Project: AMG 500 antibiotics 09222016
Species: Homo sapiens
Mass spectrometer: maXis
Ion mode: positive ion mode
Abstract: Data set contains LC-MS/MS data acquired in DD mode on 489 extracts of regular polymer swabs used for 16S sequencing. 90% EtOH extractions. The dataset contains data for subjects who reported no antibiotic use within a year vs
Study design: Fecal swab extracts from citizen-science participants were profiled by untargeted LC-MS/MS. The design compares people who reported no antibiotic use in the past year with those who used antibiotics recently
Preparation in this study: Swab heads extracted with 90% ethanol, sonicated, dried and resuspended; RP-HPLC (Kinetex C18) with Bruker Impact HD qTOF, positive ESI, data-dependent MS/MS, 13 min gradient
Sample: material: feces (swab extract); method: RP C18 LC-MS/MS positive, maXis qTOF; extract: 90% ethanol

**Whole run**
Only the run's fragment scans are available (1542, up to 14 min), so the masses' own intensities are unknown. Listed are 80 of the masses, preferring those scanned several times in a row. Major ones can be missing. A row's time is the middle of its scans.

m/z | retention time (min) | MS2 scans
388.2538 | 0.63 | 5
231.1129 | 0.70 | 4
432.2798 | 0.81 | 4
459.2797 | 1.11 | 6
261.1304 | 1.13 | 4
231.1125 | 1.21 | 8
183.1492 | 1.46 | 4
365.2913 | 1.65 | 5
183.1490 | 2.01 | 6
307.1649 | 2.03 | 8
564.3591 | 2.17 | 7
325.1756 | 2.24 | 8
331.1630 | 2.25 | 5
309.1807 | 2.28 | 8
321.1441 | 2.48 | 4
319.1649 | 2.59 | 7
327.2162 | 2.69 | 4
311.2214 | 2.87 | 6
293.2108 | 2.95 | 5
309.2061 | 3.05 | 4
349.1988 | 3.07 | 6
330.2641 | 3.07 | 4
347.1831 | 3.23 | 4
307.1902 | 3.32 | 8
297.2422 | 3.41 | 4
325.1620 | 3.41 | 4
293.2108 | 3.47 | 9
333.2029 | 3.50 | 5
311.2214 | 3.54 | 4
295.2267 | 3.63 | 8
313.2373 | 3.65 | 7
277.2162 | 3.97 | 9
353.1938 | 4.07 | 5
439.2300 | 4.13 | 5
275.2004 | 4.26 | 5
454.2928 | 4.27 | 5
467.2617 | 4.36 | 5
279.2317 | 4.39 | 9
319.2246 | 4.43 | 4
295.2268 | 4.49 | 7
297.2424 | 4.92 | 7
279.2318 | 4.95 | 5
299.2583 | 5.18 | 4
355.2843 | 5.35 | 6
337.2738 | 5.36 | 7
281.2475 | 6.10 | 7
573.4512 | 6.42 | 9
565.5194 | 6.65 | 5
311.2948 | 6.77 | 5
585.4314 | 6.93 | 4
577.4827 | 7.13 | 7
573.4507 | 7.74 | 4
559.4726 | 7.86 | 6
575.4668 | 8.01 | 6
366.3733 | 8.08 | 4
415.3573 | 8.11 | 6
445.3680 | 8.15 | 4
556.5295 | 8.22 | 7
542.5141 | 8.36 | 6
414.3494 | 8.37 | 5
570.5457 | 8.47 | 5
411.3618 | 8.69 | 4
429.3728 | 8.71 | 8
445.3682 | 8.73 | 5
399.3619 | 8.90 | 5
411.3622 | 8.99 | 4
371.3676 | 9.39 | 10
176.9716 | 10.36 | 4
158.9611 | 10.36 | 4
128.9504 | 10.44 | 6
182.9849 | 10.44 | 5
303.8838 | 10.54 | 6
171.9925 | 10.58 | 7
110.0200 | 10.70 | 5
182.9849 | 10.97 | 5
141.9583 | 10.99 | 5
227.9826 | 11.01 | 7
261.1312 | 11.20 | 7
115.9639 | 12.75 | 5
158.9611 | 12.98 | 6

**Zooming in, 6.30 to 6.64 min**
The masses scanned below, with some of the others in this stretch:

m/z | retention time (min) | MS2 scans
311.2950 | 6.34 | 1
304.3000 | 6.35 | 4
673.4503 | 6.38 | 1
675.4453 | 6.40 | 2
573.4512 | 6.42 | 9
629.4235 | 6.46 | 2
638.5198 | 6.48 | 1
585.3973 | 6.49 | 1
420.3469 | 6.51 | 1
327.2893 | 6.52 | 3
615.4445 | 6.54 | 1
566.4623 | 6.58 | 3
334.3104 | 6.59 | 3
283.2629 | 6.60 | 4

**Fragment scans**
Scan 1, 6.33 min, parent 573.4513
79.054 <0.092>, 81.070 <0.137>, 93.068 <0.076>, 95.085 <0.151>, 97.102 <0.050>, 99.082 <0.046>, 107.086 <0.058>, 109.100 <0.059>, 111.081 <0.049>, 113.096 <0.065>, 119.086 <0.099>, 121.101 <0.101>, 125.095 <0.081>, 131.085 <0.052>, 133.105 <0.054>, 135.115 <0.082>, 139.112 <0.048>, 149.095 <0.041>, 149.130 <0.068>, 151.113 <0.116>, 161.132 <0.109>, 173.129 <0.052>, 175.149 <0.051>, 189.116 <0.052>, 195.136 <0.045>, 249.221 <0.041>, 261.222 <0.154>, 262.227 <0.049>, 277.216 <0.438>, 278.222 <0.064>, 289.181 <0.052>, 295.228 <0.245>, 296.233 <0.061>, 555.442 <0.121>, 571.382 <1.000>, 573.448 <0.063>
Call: Tentative composition C36H61O5+.

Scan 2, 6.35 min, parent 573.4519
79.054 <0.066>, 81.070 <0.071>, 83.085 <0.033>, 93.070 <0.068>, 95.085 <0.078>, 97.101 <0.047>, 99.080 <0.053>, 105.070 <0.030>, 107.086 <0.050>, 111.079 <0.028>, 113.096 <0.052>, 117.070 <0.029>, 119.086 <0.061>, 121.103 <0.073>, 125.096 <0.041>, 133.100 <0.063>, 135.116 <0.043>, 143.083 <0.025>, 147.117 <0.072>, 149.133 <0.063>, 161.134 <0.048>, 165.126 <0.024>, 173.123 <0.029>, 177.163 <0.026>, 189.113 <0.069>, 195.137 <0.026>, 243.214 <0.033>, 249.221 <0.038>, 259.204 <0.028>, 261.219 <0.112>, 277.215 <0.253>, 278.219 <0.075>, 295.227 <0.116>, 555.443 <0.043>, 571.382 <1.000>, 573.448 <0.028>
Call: Tentative composition C36H61O5+. Some main peaks are unassigned, so the spectrum may be mixed.

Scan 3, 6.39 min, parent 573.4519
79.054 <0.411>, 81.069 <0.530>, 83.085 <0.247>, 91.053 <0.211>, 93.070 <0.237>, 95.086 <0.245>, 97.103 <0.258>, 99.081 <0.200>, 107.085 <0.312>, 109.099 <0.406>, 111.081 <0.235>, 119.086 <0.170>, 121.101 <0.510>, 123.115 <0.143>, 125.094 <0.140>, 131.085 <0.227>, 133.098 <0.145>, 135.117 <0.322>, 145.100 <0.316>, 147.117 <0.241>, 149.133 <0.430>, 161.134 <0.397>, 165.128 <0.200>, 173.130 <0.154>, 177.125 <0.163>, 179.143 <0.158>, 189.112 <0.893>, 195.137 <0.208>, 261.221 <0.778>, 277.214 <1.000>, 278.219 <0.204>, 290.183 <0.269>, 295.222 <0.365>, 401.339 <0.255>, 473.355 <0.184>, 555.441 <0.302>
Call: Likely formula C36H60O5 ([M+H]+, ion C36H61O5+). Estimated probability 0.75.
Annotated peaks:
- 79.054: C6H7+
- 81.069: C6H9+
- 83.085: C6H11+
- 93.070: C7H9+
- 95.086: C7H11+
- 99.081: C6H11O+
- 107.085: C8H11+
- 111.081: C7H11O+
- 119.086: C9H11+
- 121.101: C9H13+
- 131.085: C10H11+
- 135.117: C10H15+
- 145.100: C11H13+
- 147.117: C11H15+
- 179.143: C12H19O+
- 189.112: C9H17O4+
- 195.137: C12H19O2+
- 261.221: C18H29O+
- 277.214: C18H29O2+
- 401.339: C27H45O2+
- 555.441: C36H59O4+

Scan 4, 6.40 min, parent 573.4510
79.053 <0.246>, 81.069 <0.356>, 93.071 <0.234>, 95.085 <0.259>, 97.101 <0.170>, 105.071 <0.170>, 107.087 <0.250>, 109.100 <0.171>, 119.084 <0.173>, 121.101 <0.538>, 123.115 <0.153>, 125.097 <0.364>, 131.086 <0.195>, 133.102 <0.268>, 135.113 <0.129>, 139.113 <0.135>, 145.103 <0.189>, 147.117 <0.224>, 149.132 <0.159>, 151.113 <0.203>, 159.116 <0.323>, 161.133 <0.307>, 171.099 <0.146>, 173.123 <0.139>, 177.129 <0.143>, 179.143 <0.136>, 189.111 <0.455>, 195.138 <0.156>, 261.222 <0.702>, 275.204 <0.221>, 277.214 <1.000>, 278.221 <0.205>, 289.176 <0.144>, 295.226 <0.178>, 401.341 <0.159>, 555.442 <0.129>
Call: Likely formula C36H60O5 ([M+H]+, ion C36H61O5+). Estimated probability 0.75.
Annotated peaks:
- 79.053: C6H7+
- 81.069: C6H9+
- 95.085: C7H11+
- 97.101: C7H13+
- 105.071: C8H9+
- 109.100: C8H13+
- 121.101: C9H13+
- 125.097: C8H13O+
- 133.102: C10H13+
- 147.117: C11H15+
- 149.132: C11H17+
- 159.116: C12H15+
- 161.133: C12H17+
- 179.143: C12H19O+
- 189.111: C9H17O4+
- 195.138: C12H19O2+
- 261.222: C18H29O+
- 295.226: C18H31O3+
- 401.341: C27H45O2+

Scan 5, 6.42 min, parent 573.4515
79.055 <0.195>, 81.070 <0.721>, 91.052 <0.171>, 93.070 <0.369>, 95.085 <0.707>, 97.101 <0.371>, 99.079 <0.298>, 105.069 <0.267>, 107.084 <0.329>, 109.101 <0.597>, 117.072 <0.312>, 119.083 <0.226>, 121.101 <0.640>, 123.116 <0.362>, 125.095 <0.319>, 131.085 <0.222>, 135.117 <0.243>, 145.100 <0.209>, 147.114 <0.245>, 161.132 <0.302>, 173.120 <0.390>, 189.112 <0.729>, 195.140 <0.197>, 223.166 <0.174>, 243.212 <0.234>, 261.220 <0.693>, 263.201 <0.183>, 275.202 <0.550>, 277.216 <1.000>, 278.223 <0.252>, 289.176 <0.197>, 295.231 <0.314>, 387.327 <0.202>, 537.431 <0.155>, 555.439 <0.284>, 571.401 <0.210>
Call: Likely formula C36H60O5 ([M+H]+, ion C36H61O5+). Estimated probability 0.74.
Annotated peaks:
- 79.055: C6H7+
- 81.070: C6H9+
- 93.070: C7H9+
- 95.085: C7H11+
- 97.101: C7H13+
- 105.069: C8H9+
- 109.101: C8H13+
- 121.101: C9H13+
- 123.116: C9H15+
- 131.085: C10H11+
- 135.117: C10H15+
- 145.100: C11H13+
- 161.132: C12H17+
- 189.112: C9H17O4+
- 261.220: C18H29O+
- 263.201: C17H27O2+
- 277.216: C18H29O2+
- 278.223: C18H30O2+•
- 387.327: C26H43O2+
- 537.431: C36H57O3+
- 555.439: C36H59O4+

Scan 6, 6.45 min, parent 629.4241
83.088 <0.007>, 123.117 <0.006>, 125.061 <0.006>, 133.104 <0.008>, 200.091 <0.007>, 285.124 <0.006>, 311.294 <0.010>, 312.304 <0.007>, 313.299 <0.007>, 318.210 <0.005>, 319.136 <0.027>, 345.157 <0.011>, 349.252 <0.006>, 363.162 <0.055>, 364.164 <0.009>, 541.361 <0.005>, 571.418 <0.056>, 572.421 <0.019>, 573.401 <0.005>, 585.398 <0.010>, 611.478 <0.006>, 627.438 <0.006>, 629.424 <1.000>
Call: Likely formula C32H62O10 ([M+Na]+, ion C32H62NaO10+). This scan alone may not settle the call. Estimated probability 0.71.
Annotated peaks:
- 123.117: C9H15+
- 311.294: C20H39O2+
- 319.136: C12H24NaO8+
- 363.162: C14H28NaO9+
- 573.401: C31H57O9+
- 629.424: C32H62NaO10+ (precursor)
Chance of each structure for C32H62O10 [M+Na]+:
- polysorbate 60, CCCCCCCCCCCCCCCCCC(=O)OCCOCC(OCCO)C1OCC(OCCO)C1OCCO: 0.27
- none of these: 0.73

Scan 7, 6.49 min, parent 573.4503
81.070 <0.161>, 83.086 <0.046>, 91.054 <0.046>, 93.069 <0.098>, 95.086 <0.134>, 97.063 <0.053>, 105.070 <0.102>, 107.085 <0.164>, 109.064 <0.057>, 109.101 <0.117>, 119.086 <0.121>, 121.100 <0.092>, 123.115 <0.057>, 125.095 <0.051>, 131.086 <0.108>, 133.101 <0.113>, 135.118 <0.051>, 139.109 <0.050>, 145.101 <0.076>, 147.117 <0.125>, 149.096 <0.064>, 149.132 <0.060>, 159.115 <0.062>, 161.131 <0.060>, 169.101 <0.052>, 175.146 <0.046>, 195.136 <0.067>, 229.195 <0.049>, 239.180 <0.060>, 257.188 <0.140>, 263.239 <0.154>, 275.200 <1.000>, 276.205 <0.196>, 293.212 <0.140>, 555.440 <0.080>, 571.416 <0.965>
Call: The ion is C36H61O5+. Estimated probability 0.97.
Annotated peaks:
- 81.070: C6H9+
- 83.086: C6H11+
- 91.054: C7H7+
- 93.069: C7H9+
- 95.086: C7H11+
- 105.070: C8H9+
- 107.085: C8H11+
- 109.064: C7H9O+
- 109.101: C8H13+
- 121.100: C9H13+
- 125.095: C8H13O+
- 131.086: C10H11+
- 133.101: C10H13+
- 145.101: C11H13+
- 147.117: C11H15+
- 149.096: C10H13O+
- 149.132: C11H17+
- 169.101: C13H13+
- 229.195: C17H25+
- 239.180: C18H23+
- 275.200: C18H27O2+
- 555.440: C36H59O4+

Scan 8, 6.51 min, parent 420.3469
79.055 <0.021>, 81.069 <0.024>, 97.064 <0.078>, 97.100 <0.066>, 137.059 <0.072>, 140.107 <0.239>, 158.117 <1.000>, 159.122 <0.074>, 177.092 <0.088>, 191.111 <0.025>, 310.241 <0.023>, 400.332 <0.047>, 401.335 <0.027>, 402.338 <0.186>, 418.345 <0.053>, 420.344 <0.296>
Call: Likely formula C26H45NO3 ([M+H]+, ion C26H46NO3+). Estimated probability 0.86.
Annotated peaks:
- 97.064: C6H9O+
- 97.100: C7H13+
- 137.059: C8H9O2+
- 140.107: C8H14NO+
- 158.117: C8H16NO2+
- 420.344: C26H46NO3+ (precursor)

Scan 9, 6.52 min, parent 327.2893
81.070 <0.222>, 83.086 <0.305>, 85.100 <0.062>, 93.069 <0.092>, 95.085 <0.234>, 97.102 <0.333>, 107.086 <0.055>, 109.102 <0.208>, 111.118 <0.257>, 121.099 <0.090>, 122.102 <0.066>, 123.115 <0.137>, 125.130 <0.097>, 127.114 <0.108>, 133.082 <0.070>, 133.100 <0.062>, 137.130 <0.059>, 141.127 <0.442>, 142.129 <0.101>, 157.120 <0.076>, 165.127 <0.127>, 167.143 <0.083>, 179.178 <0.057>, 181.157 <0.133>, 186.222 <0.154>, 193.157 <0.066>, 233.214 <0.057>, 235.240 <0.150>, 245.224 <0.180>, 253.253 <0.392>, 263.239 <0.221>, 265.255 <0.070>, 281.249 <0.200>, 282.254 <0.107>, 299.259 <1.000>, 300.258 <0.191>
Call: Tentative composition C20H39O3+. This scan alone may not settle the call.

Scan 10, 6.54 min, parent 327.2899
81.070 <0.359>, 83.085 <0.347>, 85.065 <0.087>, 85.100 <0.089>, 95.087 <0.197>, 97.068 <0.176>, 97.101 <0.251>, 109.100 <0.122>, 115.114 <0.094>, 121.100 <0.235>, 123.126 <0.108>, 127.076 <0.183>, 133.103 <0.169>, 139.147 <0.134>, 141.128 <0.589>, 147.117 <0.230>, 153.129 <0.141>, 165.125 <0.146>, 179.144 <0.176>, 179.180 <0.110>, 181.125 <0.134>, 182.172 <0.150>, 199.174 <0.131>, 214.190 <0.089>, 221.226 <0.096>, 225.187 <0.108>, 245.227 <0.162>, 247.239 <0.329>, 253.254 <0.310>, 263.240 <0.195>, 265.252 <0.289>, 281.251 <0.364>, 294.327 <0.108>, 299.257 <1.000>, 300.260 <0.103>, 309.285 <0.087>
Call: Tentative composition C20H39O3+.

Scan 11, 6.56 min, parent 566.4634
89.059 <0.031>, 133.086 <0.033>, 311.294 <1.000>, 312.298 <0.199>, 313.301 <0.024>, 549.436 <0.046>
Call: [M+NH4]+ of C30H60O8; probably CCCCCCCCCCCCCCCCCC(=O)OCCOCCOCCOCCOCCOCCO or a near isomer. Estimated probability 0.72. Likely class: Fatty Acyls.
Annotated peaks:
- 311.294: C20H39O2+
- 549.436: C30H61O8+

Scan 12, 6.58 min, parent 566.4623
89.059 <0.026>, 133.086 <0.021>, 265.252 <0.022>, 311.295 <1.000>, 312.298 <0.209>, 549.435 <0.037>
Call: [M+NH4]+ of C30H60O8; probably CCCCCCCCCCCCCCCCCC(=O)OCCOCCOCCOCCOCCOCCO or a near isomer. Estimated probability 0.72.
Annotated peaks:
- 311.295: C20H39O2+

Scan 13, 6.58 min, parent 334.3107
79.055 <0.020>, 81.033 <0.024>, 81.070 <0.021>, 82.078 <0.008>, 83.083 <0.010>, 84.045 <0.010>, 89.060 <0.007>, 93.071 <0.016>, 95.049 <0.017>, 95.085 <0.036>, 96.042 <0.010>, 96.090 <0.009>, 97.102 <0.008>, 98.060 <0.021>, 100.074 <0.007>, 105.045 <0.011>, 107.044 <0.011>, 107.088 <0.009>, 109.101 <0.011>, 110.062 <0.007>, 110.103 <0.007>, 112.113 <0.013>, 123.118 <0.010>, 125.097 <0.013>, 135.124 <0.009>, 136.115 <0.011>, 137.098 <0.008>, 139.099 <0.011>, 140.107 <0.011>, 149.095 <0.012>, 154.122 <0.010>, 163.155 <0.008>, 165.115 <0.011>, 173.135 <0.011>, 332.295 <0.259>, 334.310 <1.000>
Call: The ion is C22H40NO+.

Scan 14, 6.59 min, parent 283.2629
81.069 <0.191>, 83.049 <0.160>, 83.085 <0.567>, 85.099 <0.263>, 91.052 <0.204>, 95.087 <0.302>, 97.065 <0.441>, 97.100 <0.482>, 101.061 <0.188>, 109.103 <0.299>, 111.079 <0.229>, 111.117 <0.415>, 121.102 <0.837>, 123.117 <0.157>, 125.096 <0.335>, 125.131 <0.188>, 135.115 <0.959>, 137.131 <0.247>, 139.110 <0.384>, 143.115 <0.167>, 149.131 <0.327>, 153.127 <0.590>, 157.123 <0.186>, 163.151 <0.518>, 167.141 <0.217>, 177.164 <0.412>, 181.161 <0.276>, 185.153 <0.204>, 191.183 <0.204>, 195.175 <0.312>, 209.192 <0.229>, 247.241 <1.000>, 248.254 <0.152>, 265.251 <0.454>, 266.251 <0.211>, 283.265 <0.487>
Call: The ion is C18H35O2+. This scan alone may not settle the call.

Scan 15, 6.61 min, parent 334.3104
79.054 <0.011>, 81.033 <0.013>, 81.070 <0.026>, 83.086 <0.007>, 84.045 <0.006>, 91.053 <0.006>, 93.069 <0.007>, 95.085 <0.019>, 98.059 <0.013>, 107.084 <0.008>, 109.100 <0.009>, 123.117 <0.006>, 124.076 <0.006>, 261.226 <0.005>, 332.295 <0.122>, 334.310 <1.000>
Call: The ion is C22H40NO+.

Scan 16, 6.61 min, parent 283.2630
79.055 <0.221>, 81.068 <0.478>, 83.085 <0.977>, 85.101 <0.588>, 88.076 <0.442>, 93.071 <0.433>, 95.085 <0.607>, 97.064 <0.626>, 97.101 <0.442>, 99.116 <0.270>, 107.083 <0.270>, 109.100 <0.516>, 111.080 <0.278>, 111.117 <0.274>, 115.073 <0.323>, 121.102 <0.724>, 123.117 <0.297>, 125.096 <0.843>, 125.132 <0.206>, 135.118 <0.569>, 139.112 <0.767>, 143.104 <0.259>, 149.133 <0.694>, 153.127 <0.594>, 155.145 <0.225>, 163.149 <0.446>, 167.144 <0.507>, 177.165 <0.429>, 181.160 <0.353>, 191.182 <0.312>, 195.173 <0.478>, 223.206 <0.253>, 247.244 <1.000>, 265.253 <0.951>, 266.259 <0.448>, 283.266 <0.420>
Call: The ion is C18H35O2+. Possibly formed in the source. Estimated probability 1.00.
Annotated peaks:
- 79.055: C6H7+
- 83.085: C6H11+
- 85.101: C6H13+
- 95.085: C7H11+
- 97.064: C6H9O+
- 97.101: C7H13+
- 99.116: C7H15+
- 109.100: C8H13+
- 111.080: C7H11O+
- 111.117: C8H15+
- 121.102: C9H13+
- 123.117: C9H15+
- 125.096: C8H13O+
- 125.132: C9H17+
- 139.112: C9H15O+
- 153.127: C10H17O+
- 195.173: C13H23O+
- 265.253: C18H33O+
- 283.266: C18H35O2+ (precursor)

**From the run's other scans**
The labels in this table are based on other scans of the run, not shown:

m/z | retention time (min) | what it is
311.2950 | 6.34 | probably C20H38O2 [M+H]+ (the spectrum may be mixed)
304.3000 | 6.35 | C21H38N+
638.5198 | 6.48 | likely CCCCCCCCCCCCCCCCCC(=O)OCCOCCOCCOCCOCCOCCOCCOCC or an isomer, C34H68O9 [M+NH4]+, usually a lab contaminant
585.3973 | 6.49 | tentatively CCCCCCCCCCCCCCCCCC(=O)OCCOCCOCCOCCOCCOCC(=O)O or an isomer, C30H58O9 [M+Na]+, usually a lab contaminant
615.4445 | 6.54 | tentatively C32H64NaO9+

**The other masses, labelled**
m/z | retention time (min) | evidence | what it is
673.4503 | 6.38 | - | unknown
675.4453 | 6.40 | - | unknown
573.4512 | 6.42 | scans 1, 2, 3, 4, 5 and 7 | probably C36H60O5 [M+H]+
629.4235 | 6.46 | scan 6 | probably C32H62O10 [M+Na]+
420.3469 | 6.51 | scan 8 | probably C26H45NO3 [M+H]+
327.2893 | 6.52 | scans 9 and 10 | tentatively C20H39O3+
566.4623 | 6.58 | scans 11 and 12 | likely CCCCCCCCCCCCCCCCCC(=O)OCCOCCOCCOCCOCCOCCO or an isomer, C30H60O8 [M+NH4]+, usually a lab contaminant
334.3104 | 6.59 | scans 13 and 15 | probably C22H40NO+
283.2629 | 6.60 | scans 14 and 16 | probably C18H35O2+